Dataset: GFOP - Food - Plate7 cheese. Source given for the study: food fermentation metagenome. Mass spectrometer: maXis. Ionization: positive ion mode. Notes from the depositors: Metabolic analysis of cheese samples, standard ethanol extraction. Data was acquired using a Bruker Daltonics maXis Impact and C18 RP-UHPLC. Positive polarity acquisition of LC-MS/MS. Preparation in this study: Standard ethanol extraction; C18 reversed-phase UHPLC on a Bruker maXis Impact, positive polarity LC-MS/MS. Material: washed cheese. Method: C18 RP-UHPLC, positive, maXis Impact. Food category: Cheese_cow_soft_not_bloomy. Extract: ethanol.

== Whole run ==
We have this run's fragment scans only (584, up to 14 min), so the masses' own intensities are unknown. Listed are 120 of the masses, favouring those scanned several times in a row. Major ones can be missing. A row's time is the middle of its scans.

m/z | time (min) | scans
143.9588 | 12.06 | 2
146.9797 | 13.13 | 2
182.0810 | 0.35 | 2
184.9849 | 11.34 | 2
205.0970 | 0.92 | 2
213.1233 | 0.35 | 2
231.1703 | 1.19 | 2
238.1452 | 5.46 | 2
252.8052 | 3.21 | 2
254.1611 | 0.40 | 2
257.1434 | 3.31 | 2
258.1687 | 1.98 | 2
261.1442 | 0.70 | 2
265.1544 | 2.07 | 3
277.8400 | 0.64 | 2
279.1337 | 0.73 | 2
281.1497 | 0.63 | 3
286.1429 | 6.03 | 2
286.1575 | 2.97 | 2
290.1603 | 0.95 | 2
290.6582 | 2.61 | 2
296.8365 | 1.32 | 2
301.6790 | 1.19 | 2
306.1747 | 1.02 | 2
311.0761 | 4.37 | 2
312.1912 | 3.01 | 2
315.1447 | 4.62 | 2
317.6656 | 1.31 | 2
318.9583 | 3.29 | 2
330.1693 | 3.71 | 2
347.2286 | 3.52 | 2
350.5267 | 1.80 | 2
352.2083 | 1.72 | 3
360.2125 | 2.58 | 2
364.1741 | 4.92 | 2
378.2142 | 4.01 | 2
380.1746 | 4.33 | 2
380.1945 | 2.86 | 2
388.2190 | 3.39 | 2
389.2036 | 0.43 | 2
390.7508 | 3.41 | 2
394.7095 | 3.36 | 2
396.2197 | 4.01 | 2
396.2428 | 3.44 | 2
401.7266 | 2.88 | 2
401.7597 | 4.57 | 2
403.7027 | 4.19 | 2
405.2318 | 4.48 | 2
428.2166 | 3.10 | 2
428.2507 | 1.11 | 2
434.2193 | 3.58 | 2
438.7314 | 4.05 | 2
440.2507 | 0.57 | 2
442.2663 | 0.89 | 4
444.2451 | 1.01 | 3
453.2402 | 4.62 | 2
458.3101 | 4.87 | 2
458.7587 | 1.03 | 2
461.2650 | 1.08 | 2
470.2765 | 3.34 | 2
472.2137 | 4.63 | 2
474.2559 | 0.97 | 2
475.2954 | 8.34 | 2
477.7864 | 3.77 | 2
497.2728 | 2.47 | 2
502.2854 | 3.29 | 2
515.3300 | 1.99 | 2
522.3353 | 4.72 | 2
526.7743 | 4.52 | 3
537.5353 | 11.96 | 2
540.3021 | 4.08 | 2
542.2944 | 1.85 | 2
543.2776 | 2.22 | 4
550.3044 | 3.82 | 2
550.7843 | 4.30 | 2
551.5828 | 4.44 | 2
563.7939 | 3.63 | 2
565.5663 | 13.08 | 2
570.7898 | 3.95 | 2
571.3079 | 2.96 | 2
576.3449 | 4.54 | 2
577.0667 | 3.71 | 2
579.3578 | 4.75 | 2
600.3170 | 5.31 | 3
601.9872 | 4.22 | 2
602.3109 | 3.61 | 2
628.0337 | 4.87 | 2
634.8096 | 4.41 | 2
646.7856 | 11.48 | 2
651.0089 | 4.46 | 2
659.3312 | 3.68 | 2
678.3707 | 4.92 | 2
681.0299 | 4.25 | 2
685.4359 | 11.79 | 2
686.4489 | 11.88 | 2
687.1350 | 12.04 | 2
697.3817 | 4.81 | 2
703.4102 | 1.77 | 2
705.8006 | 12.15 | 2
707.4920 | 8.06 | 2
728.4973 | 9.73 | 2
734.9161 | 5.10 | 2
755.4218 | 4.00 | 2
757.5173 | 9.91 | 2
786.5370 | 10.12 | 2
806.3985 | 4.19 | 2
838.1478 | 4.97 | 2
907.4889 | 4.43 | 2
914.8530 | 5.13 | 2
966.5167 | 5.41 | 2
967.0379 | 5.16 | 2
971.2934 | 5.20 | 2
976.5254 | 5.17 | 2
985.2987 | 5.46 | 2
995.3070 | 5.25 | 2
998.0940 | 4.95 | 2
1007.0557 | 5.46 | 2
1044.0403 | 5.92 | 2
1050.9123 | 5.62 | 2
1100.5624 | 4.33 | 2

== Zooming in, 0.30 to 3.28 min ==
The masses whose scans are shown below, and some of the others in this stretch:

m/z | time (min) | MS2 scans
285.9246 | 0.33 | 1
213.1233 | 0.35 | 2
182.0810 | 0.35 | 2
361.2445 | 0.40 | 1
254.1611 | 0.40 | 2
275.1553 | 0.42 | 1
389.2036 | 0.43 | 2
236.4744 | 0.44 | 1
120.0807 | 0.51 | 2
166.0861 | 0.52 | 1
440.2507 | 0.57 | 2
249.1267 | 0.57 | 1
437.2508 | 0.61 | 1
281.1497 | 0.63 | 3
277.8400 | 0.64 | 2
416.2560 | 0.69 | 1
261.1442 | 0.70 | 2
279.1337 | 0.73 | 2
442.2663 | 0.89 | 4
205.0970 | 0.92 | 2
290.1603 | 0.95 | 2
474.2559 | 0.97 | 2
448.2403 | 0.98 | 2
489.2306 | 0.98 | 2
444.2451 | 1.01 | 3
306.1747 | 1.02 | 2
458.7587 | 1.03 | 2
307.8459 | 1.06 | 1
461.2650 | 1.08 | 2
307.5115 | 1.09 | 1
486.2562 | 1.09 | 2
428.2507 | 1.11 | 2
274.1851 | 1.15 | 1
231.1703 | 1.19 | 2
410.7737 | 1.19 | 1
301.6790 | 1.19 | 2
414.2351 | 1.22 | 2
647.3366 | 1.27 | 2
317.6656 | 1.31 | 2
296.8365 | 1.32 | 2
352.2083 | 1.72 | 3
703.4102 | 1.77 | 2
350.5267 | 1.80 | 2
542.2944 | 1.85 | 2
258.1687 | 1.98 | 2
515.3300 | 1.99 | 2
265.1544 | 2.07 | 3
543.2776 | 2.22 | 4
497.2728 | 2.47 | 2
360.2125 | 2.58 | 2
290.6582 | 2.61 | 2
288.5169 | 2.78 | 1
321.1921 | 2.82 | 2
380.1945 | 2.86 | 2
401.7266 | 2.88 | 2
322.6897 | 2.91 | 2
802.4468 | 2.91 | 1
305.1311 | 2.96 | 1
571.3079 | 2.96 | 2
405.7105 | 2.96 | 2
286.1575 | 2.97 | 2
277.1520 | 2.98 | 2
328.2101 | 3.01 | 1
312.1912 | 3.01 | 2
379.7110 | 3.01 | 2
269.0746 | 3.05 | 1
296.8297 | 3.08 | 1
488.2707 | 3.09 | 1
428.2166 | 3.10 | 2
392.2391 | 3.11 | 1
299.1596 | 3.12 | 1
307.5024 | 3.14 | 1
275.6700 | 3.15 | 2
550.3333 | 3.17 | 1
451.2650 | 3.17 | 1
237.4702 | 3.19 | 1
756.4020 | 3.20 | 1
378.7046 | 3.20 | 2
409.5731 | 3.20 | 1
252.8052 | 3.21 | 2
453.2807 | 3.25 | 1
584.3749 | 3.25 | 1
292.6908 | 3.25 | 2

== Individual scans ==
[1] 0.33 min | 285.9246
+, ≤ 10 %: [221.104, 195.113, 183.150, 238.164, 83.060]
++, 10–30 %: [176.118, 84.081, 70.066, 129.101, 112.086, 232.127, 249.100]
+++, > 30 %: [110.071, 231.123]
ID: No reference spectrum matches. Formula: undetermined. Small ions: 84.081 C5H10N+, 83.060 C4H7N2+.

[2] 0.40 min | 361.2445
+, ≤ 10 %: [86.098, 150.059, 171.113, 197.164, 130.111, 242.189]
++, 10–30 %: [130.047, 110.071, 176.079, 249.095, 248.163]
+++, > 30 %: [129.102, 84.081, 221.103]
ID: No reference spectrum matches. Formula: undetermined. Small ions: 110.071 C5H8N3+, 84.081 C5H10N+.

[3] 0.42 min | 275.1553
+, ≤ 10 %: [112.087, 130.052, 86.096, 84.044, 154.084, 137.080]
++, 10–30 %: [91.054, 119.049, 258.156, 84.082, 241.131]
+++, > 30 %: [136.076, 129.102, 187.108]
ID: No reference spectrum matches. Formula: undetermined. Small ions: 91.054 C7H7+, 86.096 C5H12N+, 84.082 C5H10N+.

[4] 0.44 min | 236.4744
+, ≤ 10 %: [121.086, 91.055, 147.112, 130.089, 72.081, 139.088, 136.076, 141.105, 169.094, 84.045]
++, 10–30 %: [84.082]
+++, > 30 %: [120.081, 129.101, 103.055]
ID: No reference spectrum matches. Formula: undetermined.

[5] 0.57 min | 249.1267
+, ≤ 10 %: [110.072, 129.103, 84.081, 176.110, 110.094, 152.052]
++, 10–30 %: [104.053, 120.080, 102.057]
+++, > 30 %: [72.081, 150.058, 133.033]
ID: [M+H]+ of C10H20N2O3S; a weak lead is CSCCC(NC(=O)C(N)C(C)C)C(=O)O or something close to it. Estimated probability 0.51. Class: Carboxylic acids and derivatives.
Peaks: 72.081: C4H10N+ | 84.081: C5H10N+ | 104.053: C4H10NS+ | 133.033: C5H9O2S+ | 150.058: C5H12NO2S+ | 152.052: C8H10NS+ | 176.110: C8H18NOS+

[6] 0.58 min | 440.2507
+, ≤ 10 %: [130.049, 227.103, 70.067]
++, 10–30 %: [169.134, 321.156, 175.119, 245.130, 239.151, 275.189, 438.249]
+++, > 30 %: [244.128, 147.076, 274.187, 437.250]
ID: Ion formula probably C20H34N5O6+. Estimated probability 0.55.
Peaks: 130.049: C5H8NO3+ | 147.076: C5H11N2O3+ | 169.134: C9H17N2O+ | 175.119: C6H15N4O2+ | 227.103: C10H15N2O4+ | 239.151: C11H19N4O2+ | 244.128: C10H18N3O4+ | 274.187: C11H24N5O3+ | 321.156: C15H21N4O4+

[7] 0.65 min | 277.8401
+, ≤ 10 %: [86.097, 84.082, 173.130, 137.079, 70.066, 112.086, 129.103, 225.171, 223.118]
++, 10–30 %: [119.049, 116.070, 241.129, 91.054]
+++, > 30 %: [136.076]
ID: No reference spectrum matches. Formula: undetermined.

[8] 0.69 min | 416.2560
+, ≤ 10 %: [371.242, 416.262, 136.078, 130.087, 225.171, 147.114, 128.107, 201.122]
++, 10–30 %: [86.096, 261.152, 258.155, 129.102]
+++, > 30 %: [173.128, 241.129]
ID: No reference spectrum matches. Formula: undetermined. Small ions: 128.107 C7H14NO+, 86.096 C5H12N+.

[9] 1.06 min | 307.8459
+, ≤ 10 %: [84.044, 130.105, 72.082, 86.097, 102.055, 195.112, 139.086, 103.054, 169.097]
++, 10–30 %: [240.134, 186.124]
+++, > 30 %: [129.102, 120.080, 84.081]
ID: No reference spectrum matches. Formula: undetermined. Small ions: 103.054 C8H7+, 102.055 C4H8NO2+, 86.097 C5H12N+, 84.081 C5H10N+, 84.044 C4H6NO+.

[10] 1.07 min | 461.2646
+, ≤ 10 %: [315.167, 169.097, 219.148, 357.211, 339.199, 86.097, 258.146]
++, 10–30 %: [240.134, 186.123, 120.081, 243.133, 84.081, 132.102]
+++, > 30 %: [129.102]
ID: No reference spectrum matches. Formula: undetermined. Small ions: 129.102 C6H13N2O+, 86.097 C5H12N+, 84.081 C5H10N+.

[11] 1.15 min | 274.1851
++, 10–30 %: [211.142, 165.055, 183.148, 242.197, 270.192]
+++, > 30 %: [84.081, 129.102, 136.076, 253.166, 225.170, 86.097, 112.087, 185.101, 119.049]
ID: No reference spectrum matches. Formula: undetermined. Small ions: 86.097 C5H12N+, 84.081 C5H10N+.

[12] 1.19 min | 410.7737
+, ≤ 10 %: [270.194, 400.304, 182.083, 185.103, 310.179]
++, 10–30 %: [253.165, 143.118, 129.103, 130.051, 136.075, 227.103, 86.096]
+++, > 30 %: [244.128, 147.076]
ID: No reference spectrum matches. Formula: undetermined. Small ions: 129.103 C6H13N2O+, 86.096 C5H12N+.

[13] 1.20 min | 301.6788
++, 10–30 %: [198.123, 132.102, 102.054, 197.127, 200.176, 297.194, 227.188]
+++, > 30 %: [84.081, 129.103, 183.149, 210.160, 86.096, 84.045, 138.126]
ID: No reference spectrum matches. Formula: undetermined. Small ions: 86.096 C5H12N+, 84.081 C5H10N+.

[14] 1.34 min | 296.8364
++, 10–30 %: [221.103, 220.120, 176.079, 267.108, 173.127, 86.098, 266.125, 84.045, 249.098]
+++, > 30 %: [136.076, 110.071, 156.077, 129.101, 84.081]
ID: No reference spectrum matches. Formula: undetermined. Small ions: 84.081 C5H10N+, 84.045 C4H6NO+.

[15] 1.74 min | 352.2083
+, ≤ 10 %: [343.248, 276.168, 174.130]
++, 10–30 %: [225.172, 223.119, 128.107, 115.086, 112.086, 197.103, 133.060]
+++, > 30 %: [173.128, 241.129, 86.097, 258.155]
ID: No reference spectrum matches. Formula: undetermined. Small ions: 115.086 C5H11N2O+, 112.086 C5H10N3+, 86.097 C5H12N+.

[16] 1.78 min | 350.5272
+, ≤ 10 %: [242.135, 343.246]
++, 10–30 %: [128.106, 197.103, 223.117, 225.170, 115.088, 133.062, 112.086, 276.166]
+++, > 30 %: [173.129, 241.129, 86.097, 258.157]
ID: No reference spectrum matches. Formula: undetermined. Small ions: 112.086 C5H10N3+, 86.097 C5H12N+.

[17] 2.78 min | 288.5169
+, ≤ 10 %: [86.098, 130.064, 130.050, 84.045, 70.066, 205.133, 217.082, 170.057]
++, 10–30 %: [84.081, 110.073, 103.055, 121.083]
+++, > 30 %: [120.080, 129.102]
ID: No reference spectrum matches. Formula: undetermined. Small ions: 84.081 C5H10N+, 84.045 C4H6NO+.

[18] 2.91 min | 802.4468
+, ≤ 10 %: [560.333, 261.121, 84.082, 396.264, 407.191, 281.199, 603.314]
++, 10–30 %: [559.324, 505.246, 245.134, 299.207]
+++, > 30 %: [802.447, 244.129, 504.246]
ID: [M+H]+ of C38H59N9O10; a weak lead is CC(NC(=O)C(N)CCCCN)C(=O)NC(C(=O)N1CCCC1C(=O)NC(Cc1ccc(O)cc1)C(=O)N1CCCC1C(=O)NC(CCC(N)=O)C(=O)O)C(C)C or something close to it. Estimated probability 0.52. Class: Carboxylic acids and derivatives.
Peaks: 299.207: C14H27N4O3+ | 505.246: C28H33N4O5+ | 802.447: precursor

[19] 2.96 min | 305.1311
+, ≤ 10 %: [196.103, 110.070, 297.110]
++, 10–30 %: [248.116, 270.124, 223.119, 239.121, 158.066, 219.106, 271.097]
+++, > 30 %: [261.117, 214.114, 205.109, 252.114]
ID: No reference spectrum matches. Tentative formulas, best first: C16H21N2O2S+ 0.17.

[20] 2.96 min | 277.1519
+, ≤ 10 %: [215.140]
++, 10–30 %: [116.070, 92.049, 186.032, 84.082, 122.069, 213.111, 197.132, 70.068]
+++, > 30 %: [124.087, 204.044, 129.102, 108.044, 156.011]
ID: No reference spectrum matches. Formula: undetermined. Small ions: 124.087 C6H10N3+, 116.070 C5H10NO2+, 108.044 C6H6NO+, 92.049 C6H6N+, 84.082 C5H10N+.

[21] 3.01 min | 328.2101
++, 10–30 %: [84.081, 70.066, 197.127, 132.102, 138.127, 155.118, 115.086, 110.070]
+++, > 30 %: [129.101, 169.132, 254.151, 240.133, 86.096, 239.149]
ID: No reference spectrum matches. Formula: undetermined. Small ions: 155.118 C8H15N2O+, 138.127 C9H16N+, 132.102 C6H14NO2+, 115.086 C5H11N2O+, 110.070 C5H8N3+, 86.096 C5H12N+, 84.081 C5H10N+.

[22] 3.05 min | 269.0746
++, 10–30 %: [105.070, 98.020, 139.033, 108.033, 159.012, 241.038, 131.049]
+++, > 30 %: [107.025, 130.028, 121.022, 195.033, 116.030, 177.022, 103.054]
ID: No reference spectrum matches. Formula: undetermined. Small ions: 105.070 C8H9+, 103.054 C8H7+.

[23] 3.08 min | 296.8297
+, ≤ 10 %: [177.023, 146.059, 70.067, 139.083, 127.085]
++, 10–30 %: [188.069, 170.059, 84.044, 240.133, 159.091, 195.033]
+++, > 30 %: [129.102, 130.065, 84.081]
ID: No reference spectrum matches. Formula: undetermined. Small ions: 84.081 C5H10N+, 84.044 C4H6NO+.

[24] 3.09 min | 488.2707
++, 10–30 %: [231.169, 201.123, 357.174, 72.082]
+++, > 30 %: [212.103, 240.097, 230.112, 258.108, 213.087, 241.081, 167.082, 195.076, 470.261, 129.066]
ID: Ion C21H38N5O8+, likely [M+H]+ of C21H37N5O8; structure open. Estimated probability 0.98.
Peaks: 129.066: C5H9N2O2+ | 167.082: C8H11N2O2+ | 195.076: C9H11N2O3+ | 201.123: C9H17N2O3+ | 212.103: C9H14N3O3+ | 213.087: C9H13N2O4+ | 230.112: C9H16N3O4+ | 240.097: C10H14N3O4+ | 258.108: C10H16N3O5+ | 470.261: C21H36N5O7+
Ranked candidates for C21H37N5O8 [M+H]+: CC(C)CC(NC(=O)C(NC(=O)C(CCC(=O)O)NC(=O)C(N)CCC(N)=O)C(C)C)C(=O)O (in silico): 0.08 | CCC(C)C(NC(=O)C(NC(=O)C(CCC(=O)O)NC(=O)C(N)CCC(N)=O)C(C)C)C(=O)O (in silico): 0.05 | other: 0.87

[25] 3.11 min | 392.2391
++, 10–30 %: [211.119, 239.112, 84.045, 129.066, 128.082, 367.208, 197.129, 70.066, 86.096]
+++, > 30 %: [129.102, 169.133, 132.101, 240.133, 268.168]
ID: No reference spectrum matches. Tentative formulas, best first: C17H34N3O7+ 0.15. Small ions: 129.066 C5H9N2O2+, 86.096 C5H12N+, 84.045 C4H6NO+.

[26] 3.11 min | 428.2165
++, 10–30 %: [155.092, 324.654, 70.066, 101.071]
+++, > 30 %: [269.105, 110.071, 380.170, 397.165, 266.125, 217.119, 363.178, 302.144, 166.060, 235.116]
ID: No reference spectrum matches. Formula: undetermined. Small ions: 155.092 C6H11N4O+, 101.071 C4H9N2O+, 70.066 C4H8N+.

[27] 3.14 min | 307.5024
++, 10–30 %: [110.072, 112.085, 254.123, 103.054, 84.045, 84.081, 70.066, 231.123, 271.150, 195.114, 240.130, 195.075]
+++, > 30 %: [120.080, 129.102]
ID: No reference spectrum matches. Formula: undetermined. Small ions: 103.054 C8H7+, 84.081 C5H10N+, 84.045 C4H6NO+, 70.066 C4H8N+.

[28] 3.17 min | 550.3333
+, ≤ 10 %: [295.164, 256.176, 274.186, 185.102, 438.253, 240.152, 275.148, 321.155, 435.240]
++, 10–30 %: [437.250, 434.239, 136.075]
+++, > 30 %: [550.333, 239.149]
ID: Ion C26H44N7O6+, likely [M+H]+ of C26H43N7O6; structure open. Estimated probability 0.99. Class: Polypeptides.
Peaks: 136.075: C8H10NO+ | 185.102: C7H13N4O2+ | 256.176: C11H22N5O2+ | 274.186: C11H24N5O3+ | 275.148: C13H23O6+ | 295.164: C15H23N2O4+ | 321.155: C15H21N4O4+ | 434.239: C21H32N5O5+ | 437.250: C20H33N6O5+ | 550.333: precursor
Ranked candidates for C26H43N7O6 [M+H]+: CC(C)CC(NC(=O)C(Cc1ccc(O)cc1)NC(=O)C(CCCN=C(N)N)NC(=O)C(N)C(C)C)C(=O)O: 0.25 | CCC(C)C(NC(=O)C(Cc1ccc(O)cc1)NC(=O)C(CCCNC(=N)N)NC(=O)C(N)C(C)C)C(=O)O (in silico): 0.09 | other: 0.66

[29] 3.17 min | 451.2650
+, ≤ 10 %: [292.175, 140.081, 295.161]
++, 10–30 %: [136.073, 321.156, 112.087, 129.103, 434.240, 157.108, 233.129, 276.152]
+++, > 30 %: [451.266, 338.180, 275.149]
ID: [M+H]+ of C21H34N6O5; a weak lead is Arg-Tyr-Ile, CCC(C)C(NC(=O)C(Cc1ccc(O)cc1)NC(=O)C(N)CCCN=C(N)N)C(=O)O or something close to it. Estimated probability 0.52. Class: Polypeptides.
Peaks: 112.087: C5H10N3+ | 129.103: C6H13N2O+ | 140.081: C6H10N3O+ | 157.108: C6H13N4O+ | 233.129: C13H17N2O2+ | 275.149: C14H19N4O2+ | 292.175: C14H22N5O2+ | 321.156: C15H21N4O4+ | 338.180: C15H24N5O4+ | 434.240: C21H32N5O5+ | 451.266: precursor

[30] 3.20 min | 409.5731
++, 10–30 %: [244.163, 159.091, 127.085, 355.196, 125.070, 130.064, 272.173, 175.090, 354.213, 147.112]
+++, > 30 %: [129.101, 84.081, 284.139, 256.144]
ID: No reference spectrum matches. Formula: undetermined. Small ions: 159.091 C10H11N2+, 147.112 C6H15N2O2+, 130.064 C9H8N+, 84.081 C5H10N+.

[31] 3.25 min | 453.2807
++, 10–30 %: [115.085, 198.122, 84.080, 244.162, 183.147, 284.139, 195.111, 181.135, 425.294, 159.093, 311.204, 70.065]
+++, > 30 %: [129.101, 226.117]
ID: Ion C21H37N6O5+, likely [M+H]+ of C21H36N6O5; structure open. Estimated probability 0.94. Class: Carboxylic acids and derivatives.
Peaks: 70.065: C4H8N+ | 84.080: C5H10N+ | 198.122: C7H14N6O+• | 226.117: C8H14N6O2+• | 311.204: C10H27N6O5+
Ranked candidates for C21H36N6O5 [M+H]+: CC(C)C1NC(=O)C(CCCCN)NC(=O)C(CCC(N)=O)NC(=O)C2CCCN2C1=O (in silico): 0.07 | CC(C)C1NC(=O)C(CCC(N)=O)NC(=O)C2CCCN2C(=O)C(CCCCN)NC1=O (in silico): 0.04 | other: 0.89

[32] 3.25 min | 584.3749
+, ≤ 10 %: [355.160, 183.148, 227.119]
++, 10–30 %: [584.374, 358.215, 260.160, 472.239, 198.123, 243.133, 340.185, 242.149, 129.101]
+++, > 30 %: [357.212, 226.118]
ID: Ion C27H50N7O7+, likely [M+H]+ of C27H49N7O7; structure open. Estimated probability 0.94.
Peaks: 129.101: C6H13N2O+ | 198.123: C9H16N3O2+ | 226.118: C10H16N3O3+ | 242.149: C11H20N3O3+ | 243.133: C11H19N2O4+ | 260.160: C11H22N3O4+ | 355.160: C15H23N4O6+ | 357.212: C16H29N4O5+ | 584.374: precursor
Ranked candidates for C27H49N7O7 [M+H]+: CC(C)CC(NC(=O)C(CCC(N)=O)NC(=O)C1CCCN1C(=O)C(NC(=O)C(N)CCCCN)C(C)C)C(=O)O (in silico): 0.09 | CCC(C)C(NC(=O)C(CCC(N)=O)NC(=O)C1CCCN1C(=O)C(NC(=O)C(N)CCCCN)C(C)C)C(=O)O (in silico): 0.03 | other: 0.88

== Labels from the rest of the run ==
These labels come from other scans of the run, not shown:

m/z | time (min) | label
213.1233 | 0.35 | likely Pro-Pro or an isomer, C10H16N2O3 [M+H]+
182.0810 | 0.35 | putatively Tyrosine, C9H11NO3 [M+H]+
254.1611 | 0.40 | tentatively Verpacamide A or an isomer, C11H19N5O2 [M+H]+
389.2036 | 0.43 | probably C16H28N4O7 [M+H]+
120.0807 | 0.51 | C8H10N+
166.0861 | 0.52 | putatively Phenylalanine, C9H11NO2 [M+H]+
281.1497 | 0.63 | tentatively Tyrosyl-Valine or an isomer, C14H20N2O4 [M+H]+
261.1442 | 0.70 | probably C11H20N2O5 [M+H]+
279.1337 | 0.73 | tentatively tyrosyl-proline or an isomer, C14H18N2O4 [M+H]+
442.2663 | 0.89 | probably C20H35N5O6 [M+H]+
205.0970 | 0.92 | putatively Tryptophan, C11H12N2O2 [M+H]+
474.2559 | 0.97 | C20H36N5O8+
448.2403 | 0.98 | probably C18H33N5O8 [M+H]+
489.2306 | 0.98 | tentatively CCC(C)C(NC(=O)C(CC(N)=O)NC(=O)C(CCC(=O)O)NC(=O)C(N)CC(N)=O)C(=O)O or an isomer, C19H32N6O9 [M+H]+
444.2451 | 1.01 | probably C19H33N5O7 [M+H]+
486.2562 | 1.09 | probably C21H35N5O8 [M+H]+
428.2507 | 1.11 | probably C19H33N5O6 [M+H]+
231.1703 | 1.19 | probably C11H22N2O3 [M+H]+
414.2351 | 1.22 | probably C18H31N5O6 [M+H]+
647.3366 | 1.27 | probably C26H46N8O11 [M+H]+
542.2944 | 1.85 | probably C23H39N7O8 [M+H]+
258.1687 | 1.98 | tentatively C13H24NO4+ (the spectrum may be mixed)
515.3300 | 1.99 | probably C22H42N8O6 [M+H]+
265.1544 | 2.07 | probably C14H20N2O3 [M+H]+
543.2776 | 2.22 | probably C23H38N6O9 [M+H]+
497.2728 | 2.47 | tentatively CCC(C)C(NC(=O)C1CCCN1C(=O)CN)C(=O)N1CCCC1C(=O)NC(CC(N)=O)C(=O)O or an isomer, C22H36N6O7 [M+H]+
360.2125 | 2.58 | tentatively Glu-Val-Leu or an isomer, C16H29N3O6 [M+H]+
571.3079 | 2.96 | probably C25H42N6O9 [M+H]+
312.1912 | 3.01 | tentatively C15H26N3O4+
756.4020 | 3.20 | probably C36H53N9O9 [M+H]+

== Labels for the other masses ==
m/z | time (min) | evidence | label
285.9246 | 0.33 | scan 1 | no label
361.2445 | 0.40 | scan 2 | no label
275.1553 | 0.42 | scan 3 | no label
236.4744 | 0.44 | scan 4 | no label
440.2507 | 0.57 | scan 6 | tentatively C20H34N5O6+
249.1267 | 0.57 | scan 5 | tentatively CSCCC(NC(=O)C(N)C(C)C)C(=O)O or an isomer, C10H20N2O3S [M+H]+
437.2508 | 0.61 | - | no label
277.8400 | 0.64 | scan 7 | no label
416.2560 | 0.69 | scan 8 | no label
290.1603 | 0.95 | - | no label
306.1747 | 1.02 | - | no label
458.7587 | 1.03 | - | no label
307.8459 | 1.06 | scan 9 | no label
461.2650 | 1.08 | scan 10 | no label
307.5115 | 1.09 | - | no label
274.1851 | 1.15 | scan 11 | no label
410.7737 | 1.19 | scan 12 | no label
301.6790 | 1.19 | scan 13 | no label
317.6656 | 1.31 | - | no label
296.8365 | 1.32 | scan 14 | no label
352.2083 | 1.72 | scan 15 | no label
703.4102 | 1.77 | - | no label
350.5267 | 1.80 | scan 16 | no label
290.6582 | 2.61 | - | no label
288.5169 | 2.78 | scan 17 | no label
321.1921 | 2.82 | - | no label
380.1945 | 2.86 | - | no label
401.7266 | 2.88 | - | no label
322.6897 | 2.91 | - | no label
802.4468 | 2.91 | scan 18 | tentatively CC(NC(=O)C(N)CCCCN)C(=O)NC(C(=O)N1CCCC1C(=O)NC(Cc1ccc(O)cc1)C(=O)N1CCCC1C(=O)NC(CCC(N)=O)C(=O)O)C(C)C or an isomer, C38H59N9O10 [M+H]+
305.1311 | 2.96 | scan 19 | no label
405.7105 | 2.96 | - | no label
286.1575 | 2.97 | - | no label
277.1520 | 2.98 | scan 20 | no label
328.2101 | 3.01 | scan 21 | no label
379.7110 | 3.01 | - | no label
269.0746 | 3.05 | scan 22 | no label
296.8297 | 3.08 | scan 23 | no label
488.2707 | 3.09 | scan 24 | probably C21H37N5O8 [M+H]+
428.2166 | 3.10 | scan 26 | no label
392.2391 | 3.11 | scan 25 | no label
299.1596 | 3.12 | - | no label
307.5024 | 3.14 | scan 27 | no label
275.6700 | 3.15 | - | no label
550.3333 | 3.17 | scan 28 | probably C26H43N7O6 [M+H]+
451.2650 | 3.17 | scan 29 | tentatively Arg-Tyr-Ile or an isomer, C21H34N6O5 [M+H]+
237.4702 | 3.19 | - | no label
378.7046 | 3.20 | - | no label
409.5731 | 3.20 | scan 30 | no label
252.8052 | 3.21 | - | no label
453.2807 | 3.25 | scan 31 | probably C21H36N6O5 [M+H]+
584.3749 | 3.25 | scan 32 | probably C27H49N7O7 [M+H]+
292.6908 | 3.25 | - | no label